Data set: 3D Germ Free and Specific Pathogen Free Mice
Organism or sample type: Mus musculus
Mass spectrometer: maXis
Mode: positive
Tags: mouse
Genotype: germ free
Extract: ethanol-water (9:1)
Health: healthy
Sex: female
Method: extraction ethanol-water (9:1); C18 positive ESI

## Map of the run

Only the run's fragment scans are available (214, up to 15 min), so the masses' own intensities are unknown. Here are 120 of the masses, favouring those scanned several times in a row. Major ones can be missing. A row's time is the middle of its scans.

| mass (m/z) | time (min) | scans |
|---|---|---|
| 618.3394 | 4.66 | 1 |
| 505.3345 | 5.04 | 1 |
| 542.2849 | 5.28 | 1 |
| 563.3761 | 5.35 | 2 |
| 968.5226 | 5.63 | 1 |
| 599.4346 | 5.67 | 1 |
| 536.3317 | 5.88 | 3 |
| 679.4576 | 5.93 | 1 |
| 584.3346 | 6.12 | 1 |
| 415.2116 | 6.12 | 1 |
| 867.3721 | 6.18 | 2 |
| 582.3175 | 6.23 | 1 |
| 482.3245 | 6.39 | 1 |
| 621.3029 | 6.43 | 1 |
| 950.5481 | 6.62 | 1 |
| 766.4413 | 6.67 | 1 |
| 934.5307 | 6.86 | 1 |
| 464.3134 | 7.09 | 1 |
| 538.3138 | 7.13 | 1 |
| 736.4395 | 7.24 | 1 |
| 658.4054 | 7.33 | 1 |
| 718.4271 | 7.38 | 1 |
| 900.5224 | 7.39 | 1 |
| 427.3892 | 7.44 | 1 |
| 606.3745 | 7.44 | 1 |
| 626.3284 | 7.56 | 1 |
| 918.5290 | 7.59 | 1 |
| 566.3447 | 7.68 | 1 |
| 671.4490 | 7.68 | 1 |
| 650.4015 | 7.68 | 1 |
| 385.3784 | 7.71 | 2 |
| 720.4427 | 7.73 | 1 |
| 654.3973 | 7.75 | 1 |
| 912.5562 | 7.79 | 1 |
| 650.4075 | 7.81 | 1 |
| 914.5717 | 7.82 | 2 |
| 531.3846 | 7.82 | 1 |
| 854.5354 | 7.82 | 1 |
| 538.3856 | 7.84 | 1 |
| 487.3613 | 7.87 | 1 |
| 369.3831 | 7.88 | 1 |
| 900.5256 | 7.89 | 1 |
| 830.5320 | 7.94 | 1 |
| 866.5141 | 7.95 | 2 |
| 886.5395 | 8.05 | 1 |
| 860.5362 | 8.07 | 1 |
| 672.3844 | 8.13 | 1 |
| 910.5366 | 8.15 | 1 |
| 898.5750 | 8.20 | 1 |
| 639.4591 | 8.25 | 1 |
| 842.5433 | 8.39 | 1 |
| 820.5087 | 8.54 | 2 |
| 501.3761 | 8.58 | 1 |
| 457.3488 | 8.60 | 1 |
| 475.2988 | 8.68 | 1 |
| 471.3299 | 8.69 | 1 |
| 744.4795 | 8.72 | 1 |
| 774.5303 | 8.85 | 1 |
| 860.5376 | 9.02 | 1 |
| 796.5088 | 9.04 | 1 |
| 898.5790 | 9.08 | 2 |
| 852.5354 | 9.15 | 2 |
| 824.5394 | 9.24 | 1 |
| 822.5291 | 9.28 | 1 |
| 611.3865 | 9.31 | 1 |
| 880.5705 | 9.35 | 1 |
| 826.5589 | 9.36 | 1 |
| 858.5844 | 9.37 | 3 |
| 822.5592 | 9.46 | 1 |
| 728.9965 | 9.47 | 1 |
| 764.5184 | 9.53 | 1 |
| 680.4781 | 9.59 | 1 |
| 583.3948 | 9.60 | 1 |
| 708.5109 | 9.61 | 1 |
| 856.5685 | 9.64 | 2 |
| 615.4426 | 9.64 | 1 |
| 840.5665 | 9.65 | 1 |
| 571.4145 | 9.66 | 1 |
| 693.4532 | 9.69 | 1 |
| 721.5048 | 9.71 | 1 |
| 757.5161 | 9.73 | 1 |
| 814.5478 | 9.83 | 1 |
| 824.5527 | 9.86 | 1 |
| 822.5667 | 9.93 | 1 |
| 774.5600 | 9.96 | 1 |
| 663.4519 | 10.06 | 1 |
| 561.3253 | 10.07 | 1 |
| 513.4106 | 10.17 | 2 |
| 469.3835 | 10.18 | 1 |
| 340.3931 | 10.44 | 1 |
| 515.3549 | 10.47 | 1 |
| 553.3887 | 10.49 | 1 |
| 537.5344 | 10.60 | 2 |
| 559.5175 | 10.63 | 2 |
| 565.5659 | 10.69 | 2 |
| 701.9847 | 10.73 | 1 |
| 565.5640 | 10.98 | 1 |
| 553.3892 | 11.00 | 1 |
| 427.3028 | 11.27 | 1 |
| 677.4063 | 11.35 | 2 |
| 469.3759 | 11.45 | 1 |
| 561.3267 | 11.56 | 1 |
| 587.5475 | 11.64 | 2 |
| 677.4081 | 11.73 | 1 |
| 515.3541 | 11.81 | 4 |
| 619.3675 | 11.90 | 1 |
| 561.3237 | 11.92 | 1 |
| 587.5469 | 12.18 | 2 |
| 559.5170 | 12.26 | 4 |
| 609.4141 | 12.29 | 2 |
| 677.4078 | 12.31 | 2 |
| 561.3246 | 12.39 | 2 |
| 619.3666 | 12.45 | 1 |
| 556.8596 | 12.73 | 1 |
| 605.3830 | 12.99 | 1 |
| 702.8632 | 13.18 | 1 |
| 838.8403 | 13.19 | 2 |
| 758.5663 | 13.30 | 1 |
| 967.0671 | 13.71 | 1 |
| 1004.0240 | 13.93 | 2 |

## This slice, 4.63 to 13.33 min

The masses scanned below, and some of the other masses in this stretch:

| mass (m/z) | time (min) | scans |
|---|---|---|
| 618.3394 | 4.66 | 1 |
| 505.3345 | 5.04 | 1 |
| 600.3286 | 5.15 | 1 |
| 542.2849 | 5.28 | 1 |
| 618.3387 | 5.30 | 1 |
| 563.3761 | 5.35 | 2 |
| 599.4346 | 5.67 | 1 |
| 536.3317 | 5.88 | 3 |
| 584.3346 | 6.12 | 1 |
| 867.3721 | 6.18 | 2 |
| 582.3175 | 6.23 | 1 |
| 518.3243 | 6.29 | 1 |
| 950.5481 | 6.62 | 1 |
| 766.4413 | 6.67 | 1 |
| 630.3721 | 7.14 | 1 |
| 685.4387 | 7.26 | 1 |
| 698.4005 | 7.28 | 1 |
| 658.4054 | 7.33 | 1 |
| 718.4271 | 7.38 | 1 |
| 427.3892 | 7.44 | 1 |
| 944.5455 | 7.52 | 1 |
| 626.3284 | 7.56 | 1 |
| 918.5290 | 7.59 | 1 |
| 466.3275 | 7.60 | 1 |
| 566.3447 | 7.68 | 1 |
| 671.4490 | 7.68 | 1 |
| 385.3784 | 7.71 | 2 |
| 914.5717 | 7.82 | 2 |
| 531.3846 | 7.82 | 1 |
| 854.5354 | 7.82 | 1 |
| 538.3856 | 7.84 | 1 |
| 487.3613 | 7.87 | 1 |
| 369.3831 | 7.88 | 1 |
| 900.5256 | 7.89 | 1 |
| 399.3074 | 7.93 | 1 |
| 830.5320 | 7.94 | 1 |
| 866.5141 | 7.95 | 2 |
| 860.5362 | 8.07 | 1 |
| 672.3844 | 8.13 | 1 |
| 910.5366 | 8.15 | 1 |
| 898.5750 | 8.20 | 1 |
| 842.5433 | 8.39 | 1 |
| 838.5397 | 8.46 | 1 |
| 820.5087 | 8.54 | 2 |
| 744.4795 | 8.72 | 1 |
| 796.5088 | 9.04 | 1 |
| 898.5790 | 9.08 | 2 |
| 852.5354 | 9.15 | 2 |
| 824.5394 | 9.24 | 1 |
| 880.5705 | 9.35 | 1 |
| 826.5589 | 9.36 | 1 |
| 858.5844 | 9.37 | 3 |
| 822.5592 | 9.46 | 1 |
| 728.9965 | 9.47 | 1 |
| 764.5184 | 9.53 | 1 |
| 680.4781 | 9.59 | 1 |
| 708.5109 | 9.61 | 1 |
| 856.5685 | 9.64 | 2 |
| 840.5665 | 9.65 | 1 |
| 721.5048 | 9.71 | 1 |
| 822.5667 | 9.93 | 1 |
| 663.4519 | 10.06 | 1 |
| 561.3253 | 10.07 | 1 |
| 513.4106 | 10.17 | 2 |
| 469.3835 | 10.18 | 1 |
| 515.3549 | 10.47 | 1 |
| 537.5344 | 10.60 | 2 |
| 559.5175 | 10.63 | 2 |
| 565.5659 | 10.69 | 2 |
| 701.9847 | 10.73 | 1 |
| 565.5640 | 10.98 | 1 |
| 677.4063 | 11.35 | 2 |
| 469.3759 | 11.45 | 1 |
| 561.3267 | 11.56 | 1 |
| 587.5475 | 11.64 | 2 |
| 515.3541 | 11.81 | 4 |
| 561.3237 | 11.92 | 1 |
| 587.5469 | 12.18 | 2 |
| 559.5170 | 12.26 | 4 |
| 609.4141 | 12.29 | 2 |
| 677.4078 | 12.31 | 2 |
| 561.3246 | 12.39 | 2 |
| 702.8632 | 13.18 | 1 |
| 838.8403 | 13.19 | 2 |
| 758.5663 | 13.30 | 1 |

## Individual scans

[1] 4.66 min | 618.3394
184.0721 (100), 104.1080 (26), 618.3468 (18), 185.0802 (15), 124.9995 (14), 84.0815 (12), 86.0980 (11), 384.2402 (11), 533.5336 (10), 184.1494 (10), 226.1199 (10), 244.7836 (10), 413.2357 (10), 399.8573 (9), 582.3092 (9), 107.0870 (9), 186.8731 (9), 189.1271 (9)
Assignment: Tentative composition C30H53NO10P+. Estimated probability 0.85.
Peak assignments:
- 618.3468 C30H53NO10P+ precursor
- 384.2402 C20H34NO6+
- 226.1199 C8H21NO4P+
- 189.1271 C13H17O+
- 185.0802 C9H13O4+
- 124.9995 C2H6O4P+
- 84.0815 C5H10N+

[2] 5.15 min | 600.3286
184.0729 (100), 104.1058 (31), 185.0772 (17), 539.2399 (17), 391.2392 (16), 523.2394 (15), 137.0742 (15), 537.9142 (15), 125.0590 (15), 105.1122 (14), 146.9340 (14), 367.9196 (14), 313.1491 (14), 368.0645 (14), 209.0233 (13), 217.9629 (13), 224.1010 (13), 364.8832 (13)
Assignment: Tentative composition C30H51NO9P+.

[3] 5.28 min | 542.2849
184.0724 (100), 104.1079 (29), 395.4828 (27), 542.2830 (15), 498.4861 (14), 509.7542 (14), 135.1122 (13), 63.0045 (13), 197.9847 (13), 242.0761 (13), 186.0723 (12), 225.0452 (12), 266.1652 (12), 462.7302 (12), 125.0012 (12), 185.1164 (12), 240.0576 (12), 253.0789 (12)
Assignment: Low-mass fragments fit 135.1122 C5H15N2O2+, 104.1079 C5H14NO+.

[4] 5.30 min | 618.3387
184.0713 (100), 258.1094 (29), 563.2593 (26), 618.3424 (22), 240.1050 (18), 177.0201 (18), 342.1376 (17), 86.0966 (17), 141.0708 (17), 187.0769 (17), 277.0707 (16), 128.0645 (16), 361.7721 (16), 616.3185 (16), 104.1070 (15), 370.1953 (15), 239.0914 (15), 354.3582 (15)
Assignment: Tentative composition C30H53NO10P+.

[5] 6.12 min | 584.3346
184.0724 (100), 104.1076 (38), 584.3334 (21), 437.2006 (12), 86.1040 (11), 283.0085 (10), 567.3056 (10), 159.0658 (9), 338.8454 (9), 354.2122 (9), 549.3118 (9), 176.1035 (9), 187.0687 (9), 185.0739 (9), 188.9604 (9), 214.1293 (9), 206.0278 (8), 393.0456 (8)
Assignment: A weak lead: PC 22:5, C30H50NO8P, [M+H]+. Estimated probability 0.59.
Peak assignments:
- 584.3334 C30H51NO8P+ precursor
- 567.3056 C30H48O8P+ loss of NH3
- 159.0658 C7H11O4+
- 104.1076 C5H14NO+

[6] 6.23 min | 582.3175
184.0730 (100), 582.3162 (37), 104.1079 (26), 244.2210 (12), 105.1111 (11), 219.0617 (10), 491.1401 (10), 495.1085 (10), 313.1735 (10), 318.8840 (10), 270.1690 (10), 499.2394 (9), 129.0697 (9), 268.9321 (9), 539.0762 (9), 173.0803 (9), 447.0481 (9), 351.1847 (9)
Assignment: A weak lead: PC 22:5;O, C30H50NO9P, [M+H-H2O]+. Estimated probability 0.57.
Peak assignments:
- 582.3162 C30H49NO8P+ precursor
- 270.1690 C14H24NO4+
- 219.0617 C5H16O7P+
- 173.0803 C8H13O4+
- 129.0697 C10H9+
- 104.1079 C5H14NO+

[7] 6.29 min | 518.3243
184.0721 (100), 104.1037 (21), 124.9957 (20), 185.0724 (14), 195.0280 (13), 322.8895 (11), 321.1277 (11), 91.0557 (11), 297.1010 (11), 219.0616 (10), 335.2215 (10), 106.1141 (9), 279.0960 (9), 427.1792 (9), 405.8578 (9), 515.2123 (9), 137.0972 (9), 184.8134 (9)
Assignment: Ion formula C26H49NO7P+; adduct and structure open. Estimated probability 0.98.
Peak assignments:
- 335.2215 C20H31O4+
- 219.0616 C5H16O7P+

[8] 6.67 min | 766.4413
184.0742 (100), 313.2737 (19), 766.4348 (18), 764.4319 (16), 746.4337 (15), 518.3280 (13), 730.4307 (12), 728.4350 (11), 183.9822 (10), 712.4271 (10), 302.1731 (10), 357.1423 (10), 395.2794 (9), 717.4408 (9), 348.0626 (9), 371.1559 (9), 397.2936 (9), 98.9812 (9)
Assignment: Neutral losses: HF to 746.4337.

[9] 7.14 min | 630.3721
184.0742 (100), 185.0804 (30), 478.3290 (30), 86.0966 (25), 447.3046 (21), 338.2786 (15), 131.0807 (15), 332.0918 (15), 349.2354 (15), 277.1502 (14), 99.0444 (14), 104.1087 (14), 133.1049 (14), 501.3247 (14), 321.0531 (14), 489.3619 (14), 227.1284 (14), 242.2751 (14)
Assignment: Low-mass fragments fit 131.0807 C5H11N2O2+, 99.0444 C5H7O2+, 86.0966 C5H12N+.

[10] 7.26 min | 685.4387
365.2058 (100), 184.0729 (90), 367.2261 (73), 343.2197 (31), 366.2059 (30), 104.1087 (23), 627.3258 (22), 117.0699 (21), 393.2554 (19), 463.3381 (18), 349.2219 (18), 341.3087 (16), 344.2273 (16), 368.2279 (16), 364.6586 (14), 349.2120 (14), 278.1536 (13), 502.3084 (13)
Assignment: Low-mass fragments fit 117.0699 C9H9+.

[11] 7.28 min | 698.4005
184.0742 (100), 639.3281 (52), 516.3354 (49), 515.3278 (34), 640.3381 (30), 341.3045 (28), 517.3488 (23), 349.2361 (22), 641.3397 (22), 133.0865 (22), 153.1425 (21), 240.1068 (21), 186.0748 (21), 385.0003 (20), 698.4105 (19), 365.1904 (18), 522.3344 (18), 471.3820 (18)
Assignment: Neutral losses: C3H9N to 639.3281. Low-mass fragments fit 133.0865 C6H13O3+.

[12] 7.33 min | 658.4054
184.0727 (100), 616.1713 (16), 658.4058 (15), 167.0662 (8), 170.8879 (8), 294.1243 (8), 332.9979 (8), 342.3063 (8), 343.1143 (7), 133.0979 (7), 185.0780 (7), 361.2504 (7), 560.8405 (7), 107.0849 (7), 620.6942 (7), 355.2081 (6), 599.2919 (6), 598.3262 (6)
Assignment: A weak lead: PS O-28:4, C34H60NO9P, [M+H]+. Estimated probability 0.57.
Peak assignments:
- 658.4058 C34H61NO9P+ precursor
- 343.1143 C12H24O9P+
- 294.1243 C15H21NO3P+
- 107.0849 C8H11+

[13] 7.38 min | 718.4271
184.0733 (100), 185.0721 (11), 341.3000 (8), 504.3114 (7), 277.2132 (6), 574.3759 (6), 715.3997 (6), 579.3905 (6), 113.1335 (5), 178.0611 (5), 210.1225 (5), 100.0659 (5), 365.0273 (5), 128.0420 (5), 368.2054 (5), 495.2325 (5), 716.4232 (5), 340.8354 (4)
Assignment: Tentative composition C36H65NO11P+. Estimated probability 0.57.
Peak assignments:
- 579.3905 C33H55O8+ loss of C3H10NO3P
- 574.3759 C33H52NO7+
- 504.3114 C25H47NO7P+
- 495.2325 C22H40O10P+
- 368.2054 C19H30NO6+
- 113.1335 C8H17+

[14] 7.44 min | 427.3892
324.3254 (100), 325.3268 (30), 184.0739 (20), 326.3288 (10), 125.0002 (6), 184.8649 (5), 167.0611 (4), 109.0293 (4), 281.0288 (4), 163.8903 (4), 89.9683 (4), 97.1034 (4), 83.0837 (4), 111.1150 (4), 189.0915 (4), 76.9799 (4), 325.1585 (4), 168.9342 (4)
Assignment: Likely formula C25H50N2O3 ([M+H]+, ion C25H51N2O3+). Estimated probability 0.95.
Candidates for C25H50N2O3 [M+H]+, with the chance of each:
- carboxymethyl-dimethyl-[3-(octadecanoylamino)propyl]azanium, CCCCCCCCCCCCCCCCCC(=O)NCCC[N+](C)(C)CC(=O)[O-] 0.45
- CC(C)CCCCCCCCCCCCCCC(=O)NCCC[N+](C)(C)CC(=O)[O-] 0.08
- none of these 0.47
Peak assignments:
- 324.3254 C21H42NO+ loss of C4H9NO2
- 109.0293 C6H5O2+

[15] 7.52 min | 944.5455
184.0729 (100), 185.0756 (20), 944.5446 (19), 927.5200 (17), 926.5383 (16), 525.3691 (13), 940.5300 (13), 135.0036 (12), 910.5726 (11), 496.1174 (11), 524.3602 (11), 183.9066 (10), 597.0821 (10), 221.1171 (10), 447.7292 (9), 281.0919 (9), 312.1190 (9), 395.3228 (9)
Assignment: Neutral losses: NH3 to 927.5200, H2O to 926.5383.

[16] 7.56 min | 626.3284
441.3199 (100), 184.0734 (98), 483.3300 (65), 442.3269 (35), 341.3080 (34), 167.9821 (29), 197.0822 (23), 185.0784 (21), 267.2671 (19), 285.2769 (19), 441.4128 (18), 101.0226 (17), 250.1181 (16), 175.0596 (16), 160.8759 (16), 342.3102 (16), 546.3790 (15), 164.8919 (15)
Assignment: Low-mass fragments fit 101.0226 C4H5O3+.

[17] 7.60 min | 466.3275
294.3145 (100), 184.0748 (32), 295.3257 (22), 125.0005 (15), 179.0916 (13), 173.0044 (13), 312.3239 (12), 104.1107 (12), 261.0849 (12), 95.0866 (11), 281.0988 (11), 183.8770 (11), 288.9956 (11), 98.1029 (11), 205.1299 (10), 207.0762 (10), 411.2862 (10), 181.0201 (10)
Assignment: Tentative composition C23H49NO6P+.

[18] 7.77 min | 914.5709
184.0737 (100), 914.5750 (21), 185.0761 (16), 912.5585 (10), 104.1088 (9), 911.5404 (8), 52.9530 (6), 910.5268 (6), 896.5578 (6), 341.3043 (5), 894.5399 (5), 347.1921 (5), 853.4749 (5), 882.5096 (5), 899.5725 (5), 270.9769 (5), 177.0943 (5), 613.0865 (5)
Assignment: Tentative composition C48H85NO13P+. Estimated probability 0.57.
Candidates for C48H84NO13P [M+H]+, with the chance of each:
- CCCCCc1oc(CCCCCCCCC(=O)OC(COC(=O)CCCC=CCC2C(O)CC(O)OC2C=CC(O)CCCCC)COP(=O)([O-])OCC[N+](C)(C)C)c(C)c1C 0.04
- CCCCCc1oc(CCCCCCCCC(=O)OCC(COP(=O)([O-])OCC[N+](C)(C)C)OC(=O)CCCC=CCC2C(O)CC(O)OC2C=CC(O)CCCCC)c(C)c1C 0.04
- CCCCCC(O)C=CC1OC(O)CC(O)C1CC=CCCCC(=O)OC(COC(=O)CCCCCCCCCCc1oc(CCC)c(C)c1C)COP(=O)([O-])OCC[N+](C)(C)C 0.04
- none of these 0.88
Peak assignments:
- 914.5750 C48H85NO13P+ precursor
- 341.3043 C21H41O3+

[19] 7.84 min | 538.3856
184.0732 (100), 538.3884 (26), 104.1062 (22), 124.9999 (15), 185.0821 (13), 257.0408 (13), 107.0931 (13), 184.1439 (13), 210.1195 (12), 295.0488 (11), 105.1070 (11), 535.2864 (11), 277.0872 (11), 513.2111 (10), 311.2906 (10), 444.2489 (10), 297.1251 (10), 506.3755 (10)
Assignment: Level 3: LPC 19:0 | C27H56NO7P | [M+H]+. Branching and the place of the chain on the backbone are not determined.
Peak assignments:
- 538.3884 C27H57NO7P+ precursor
- 124.9999 C2H6O4P+
- 104.1062 C5H14NO+

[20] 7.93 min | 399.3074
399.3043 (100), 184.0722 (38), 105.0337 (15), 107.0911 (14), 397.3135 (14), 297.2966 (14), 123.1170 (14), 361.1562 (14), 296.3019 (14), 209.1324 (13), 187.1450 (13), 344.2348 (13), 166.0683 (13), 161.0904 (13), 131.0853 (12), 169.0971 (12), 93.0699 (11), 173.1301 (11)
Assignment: Low-mass fragments fit 131.0853 C10H11+, 123.1170 C9H15+, 93.0699 C7H9+.

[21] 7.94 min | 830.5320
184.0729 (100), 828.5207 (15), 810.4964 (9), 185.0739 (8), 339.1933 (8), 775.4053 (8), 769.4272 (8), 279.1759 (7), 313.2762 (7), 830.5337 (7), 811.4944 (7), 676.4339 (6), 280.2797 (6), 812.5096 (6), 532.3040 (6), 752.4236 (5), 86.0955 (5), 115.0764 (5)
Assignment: Low-mass fragments fit 115.0764 C6H11O2+, 86.0955 C5H12N+.

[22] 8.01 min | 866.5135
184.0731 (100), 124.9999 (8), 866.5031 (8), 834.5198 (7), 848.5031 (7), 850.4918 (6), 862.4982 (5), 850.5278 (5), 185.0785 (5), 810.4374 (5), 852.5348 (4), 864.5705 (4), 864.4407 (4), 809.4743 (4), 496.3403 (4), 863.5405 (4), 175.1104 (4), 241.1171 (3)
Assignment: Tentative composition C46H77NO12P+. Estimated probability 0.54.
Candidates for C46H76NO12P [M+H]+, with the chance of each:
- CCC=CCC(O)C=CC=CC=CC=CC(O)C(O)CCCC(=O)OCC(COP(=O)([O-])OCC[N+](C)(C)C)OC(=O)CCCCCCCCc1oc(CCC)c(C)c1C 0.09
- CCC=CCC(O)C=CC=CC=CC=CC(O)C(O)CCCC(=O)OC(COC(=O)CCCCCCCCc1oc(CCC)c(C)c1C)COP(=O)([O-])OCC[N+](C)(C)C 0.08
- none of these 0.83
Peak assignments:
- 850.4918 C45H73NO12P+ loss of CH4
- 848.5031 C46H75NO11P+ loss of H2O
- 124.9999 C2H6O4P+

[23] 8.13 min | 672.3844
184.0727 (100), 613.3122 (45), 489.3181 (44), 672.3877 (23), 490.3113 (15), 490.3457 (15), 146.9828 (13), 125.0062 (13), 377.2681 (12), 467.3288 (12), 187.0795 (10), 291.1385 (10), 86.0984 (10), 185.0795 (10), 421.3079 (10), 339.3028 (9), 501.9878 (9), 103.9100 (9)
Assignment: Tentative composition C32H60NNaO10P+. Estimated probability 0.57.
Peak assignments:
- 672.3877 C32H60NNaO10P+ precursor
- 613.3122 C29H51NaO10P+ loss of C3H9N
- 490.3457 C29H49NO3P+
- 291.1385 C20H19O2+
- 185.0795 C7H14NaO4+
- 146.9828 C2H5NaO4P+

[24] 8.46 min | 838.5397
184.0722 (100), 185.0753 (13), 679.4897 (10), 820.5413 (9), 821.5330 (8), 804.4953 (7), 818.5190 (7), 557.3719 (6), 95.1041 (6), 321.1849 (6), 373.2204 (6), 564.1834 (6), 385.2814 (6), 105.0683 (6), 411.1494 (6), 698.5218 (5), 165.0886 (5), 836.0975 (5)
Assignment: The ion is best explained as C49H77NO8P+.
Peak assignments:
- 804.4953 C48H71NO7P+
- 321.1849 C22H25O2+

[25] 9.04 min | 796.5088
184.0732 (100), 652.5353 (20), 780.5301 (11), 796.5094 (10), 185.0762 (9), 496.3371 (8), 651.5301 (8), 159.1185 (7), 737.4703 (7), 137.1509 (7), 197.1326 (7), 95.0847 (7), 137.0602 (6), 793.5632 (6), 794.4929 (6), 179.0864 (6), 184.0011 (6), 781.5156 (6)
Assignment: A weak lead: PS 37:5, C43H74NO10P, [M+H]+. Estimated probability 0.57.
Peak assignments:
- 796.5094 C43H75NO10P+ precursor
- 496.3371 C24H51NO7P+
- 197.1326 C15H17+
- 184.0011 C3H7NO6P+
- 179.0864 C14H11+
- 137.0602 C8H9O2+
- 95.0847 C7H11+

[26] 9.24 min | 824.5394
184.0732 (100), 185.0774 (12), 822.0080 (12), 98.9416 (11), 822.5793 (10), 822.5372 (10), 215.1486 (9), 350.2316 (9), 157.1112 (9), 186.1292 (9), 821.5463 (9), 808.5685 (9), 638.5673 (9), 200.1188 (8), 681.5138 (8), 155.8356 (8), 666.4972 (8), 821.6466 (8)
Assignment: Tentative composition C45H79NO10P+.
Peak assignments:
- 350.2316 C20H32NO4+

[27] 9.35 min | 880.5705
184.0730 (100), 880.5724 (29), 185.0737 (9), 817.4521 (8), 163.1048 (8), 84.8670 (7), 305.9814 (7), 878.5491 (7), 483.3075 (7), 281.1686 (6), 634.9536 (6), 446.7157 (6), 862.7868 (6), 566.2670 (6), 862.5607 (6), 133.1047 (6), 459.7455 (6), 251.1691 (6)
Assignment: Likely formula C48H82NO11P ([M+H]+, ion C48H83NO11P+). Estimated probability 0.74.
Candidates for C48H82NO11P [M+H]+, with the chance of each:
- PC(20:4(5Z,8Z,11Z,14Z)/PGD1), CCCCCC=CCC=CCC=CCC=CCCCC(=O)OCC(COP(=O)([O-])OCC[N+](C)(C)C)OC(=O)CCCCCCC1C(O)CC(=O)C1C=CC(O)CCCCC 0.06
- PC(20:4(8Z,11Z,14Z,17Z)/PGE1), CCC=CCC=CCC=CCC=CCCCCCCC(=O)OCC(COP(=O)([O-])OCC[N+](C)(C)C)OC(=O)CCCCCCC1C(=O)CC(O)C1C=CC(O)CCCCC 0.06
- none of these 0.88
Peak assignments:
- 880.5724 C48H83NO11P+ precursor
- 862.5607 C48H81NO10P+ loss of H2O

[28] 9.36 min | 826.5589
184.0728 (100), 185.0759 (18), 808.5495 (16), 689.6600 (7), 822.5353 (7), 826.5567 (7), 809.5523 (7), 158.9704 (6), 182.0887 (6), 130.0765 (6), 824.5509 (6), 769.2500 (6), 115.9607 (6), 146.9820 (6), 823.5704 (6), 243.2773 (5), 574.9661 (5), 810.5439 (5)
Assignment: Tentative composition C45H81NO10P+. Estimated probability 0.81. Class: Glycerophospholipids.
Peak assignments:
- 826.5567 C45H81NO10P+ precursor
- 808.5495 C45H79NO9P+ loss of H2O

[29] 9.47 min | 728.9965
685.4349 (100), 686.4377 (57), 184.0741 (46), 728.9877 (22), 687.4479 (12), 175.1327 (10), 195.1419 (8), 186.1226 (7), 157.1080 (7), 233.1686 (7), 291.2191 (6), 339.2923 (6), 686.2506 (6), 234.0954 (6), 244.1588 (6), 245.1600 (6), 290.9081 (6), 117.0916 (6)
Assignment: Low-mass fragments fit 157.1080 C6H13N4O+, 117.0916 C6H13O2+.

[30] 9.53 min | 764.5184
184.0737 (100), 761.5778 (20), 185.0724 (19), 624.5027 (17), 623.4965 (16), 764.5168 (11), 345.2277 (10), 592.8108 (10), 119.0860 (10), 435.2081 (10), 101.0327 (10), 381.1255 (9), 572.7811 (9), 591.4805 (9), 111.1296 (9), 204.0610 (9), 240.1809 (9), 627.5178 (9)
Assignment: Level 4: C43H75NO8P+.
Peak assignments:
- 764.5168 C43H75NO8P+ precursor
- 119.0860 C9H11+

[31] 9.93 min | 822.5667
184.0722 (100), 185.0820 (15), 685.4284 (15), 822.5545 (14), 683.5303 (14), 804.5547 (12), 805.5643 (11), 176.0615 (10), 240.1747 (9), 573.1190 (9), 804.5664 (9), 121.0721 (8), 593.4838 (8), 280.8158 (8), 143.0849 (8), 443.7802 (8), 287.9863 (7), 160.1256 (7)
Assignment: A weak lead: PC 38:6;O, C46H80NO9P, [M+H]+. A better scan would help confirm this. Estimated probability 0.57.
Peak assignments:
- 822.5545 C46H81NO9P+ precursor
- 805.5643 C46H80NO8P+•
- 804.5547 C46H79NO8P+ loss of H2O
- 685.4284 C36H64NO9P+•
- 240.1747 C17H22N+
- 185.0820 C9H13O4+
- 143.0849 C11H11+

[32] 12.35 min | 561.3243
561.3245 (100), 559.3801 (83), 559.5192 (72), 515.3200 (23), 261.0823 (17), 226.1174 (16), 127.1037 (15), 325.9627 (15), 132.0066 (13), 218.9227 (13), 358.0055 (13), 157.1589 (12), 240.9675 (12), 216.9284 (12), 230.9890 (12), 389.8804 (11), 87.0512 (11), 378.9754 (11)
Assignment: Neutral losses: CH2O2 to 515.3200. Low-mass fragments fit 157.1589 C10H21O+.

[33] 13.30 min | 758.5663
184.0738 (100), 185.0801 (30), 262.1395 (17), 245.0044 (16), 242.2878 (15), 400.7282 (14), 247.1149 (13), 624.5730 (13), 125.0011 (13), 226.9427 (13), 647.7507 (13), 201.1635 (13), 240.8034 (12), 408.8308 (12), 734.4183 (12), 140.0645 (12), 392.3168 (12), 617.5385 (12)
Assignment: Lipid: PC 34:2 (C42H80NO8P, [M+H]+).
Peak assignments:
- 392.3168 C24H42NO3+
- 201.1635 C15H21+

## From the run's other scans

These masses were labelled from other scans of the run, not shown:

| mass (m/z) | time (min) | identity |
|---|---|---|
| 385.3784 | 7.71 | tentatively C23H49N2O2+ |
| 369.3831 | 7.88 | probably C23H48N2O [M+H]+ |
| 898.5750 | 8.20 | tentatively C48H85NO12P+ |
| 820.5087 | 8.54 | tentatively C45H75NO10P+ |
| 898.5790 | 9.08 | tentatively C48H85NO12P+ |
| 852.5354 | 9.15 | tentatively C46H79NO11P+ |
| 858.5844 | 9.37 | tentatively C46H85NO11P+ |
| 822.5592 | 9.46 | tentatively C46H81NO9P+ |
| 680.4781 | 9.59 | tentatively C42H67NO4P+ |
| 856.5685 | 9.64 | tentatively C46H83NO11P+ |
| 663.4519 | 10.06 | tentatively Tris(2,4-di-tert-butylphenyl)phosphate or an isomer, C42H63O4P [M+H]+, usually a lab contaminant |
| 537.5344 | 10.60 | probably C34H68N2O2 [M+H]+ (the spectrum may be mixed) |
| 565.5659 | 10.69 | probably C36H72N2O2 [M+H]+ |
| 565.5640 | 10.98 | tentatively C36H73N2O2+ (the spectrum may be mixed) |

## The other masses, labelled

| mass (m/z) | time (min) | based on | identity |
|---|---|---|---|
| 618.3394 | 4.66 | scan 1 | tentatively C30H53NO10P+ |
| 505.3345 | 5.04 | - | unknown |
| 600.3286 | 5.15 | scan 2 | tentatively C30H51NO9P+ |
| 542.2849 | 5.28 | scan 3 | unknown |
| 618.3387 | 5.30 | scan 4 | tentatively C30H53NO10P+ |
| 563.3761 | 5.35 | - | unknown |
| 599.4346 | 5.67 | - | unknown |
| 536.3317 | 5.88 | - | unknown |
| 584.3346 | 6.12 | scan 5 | tentatively PC 22:5, C30H50NO8P [M+H]+ |
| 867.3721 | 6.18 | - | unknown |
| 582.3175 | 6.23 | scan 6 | tentatively PC 22:5;O, C30H50NO9P [M+H-H2O]+ |
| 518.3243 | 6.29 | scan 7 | C26H49NO7P+ |
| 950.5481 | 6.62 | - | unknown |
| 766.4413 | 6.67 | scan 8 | unknown |
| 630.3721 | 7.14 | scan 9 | unknown |
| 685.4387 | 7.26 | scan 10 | unknown |
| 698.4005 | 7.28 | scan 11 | unknown |
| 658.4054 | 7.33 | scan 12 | tentatively PS O-28:4, C34H60NO9P [M+H]+ |
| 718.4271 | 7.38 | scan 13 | tentatively C36H65NO11P+ |
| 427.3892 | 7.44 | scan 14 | probably C25H50N2O3 [M+H]+ |
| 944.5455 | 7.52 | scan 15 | unknown |
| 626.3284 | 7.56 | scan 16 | unknown |
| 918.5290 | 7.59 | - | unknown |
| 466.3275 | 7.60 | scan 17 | tentatively C23H49NO6P+ |
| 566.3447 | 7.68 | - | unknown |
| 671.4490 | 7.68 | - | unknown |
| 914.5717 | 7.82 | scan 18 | tentatively C48H85NO13P+ |
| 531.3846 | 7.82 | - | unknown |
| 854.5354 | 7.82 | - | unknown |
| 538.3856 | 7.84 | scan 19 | LPC 19:0, C27H56NO7P [M+H]+ |
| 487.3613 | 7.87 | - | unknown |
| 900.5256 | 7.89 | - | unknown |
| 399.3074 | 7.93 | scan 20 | unknown |
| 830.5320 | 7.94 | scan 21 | unknown |
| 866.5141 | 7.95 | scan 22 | tentatively C46H77NO12P+ |
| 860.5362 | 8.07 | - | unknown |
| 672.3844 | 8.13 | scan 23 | tentatively C32H60NNaO10P+ |
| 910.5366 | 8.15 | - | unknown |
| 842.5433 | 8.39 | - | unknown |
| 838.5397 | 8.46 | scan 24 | C49H77NO8P+ |
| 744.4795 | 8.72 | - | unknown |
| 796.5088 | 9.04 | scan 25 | tentatively PS 37:5, C43H74NO10P [M+H]+ |
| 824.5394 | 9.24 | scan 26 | tentatively C45H79NO10P+ |
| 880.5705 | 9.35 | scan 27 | probably C48H82NO11P [M+H]+ |
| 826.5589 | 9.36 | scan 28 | tentatively C45H81NO10P+ |
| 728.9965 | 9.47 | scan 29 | unknown |
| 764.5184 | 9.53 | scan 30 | C43H75NO8P+ |
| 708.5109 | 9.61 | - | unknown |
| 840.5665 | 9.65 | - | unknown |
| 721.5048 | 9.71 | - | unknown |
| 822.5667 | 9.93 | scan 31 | tentatively PC 38:6;O, C46H80NO9P [M+H]+ |
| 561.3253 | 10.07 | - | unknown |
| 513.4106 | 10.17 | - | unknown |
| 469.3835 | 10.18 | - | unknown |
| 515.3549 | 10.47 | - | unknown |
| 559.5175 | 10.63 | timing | probably [M+Na]+ of the molecule that gives 537.5344 (C34H68N2O2) |
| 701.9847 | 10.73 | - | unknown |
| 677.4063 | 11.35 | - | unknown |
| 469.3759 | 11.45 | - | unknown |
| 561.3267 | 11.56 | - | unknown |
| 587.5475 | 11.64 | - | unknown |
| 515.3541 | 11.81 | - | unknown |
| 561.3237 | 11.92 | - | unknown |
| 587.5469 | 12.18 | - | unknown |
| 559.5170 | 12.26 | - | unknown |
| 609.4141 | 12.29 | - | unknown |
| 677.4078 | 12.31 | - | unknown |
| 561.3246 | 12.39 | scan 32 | unknown |
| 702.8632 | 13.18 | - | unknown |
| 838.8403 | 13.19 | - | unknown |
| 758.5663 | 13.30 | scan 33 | PC 34:2, C42H80NO8P [M+H]+ |

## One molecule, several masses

- At 10.60 min, 2 masses probably come from one molecule, C34H68N2O2: 537.5344 [M+H]+ and 559.5175 [M+Na]+.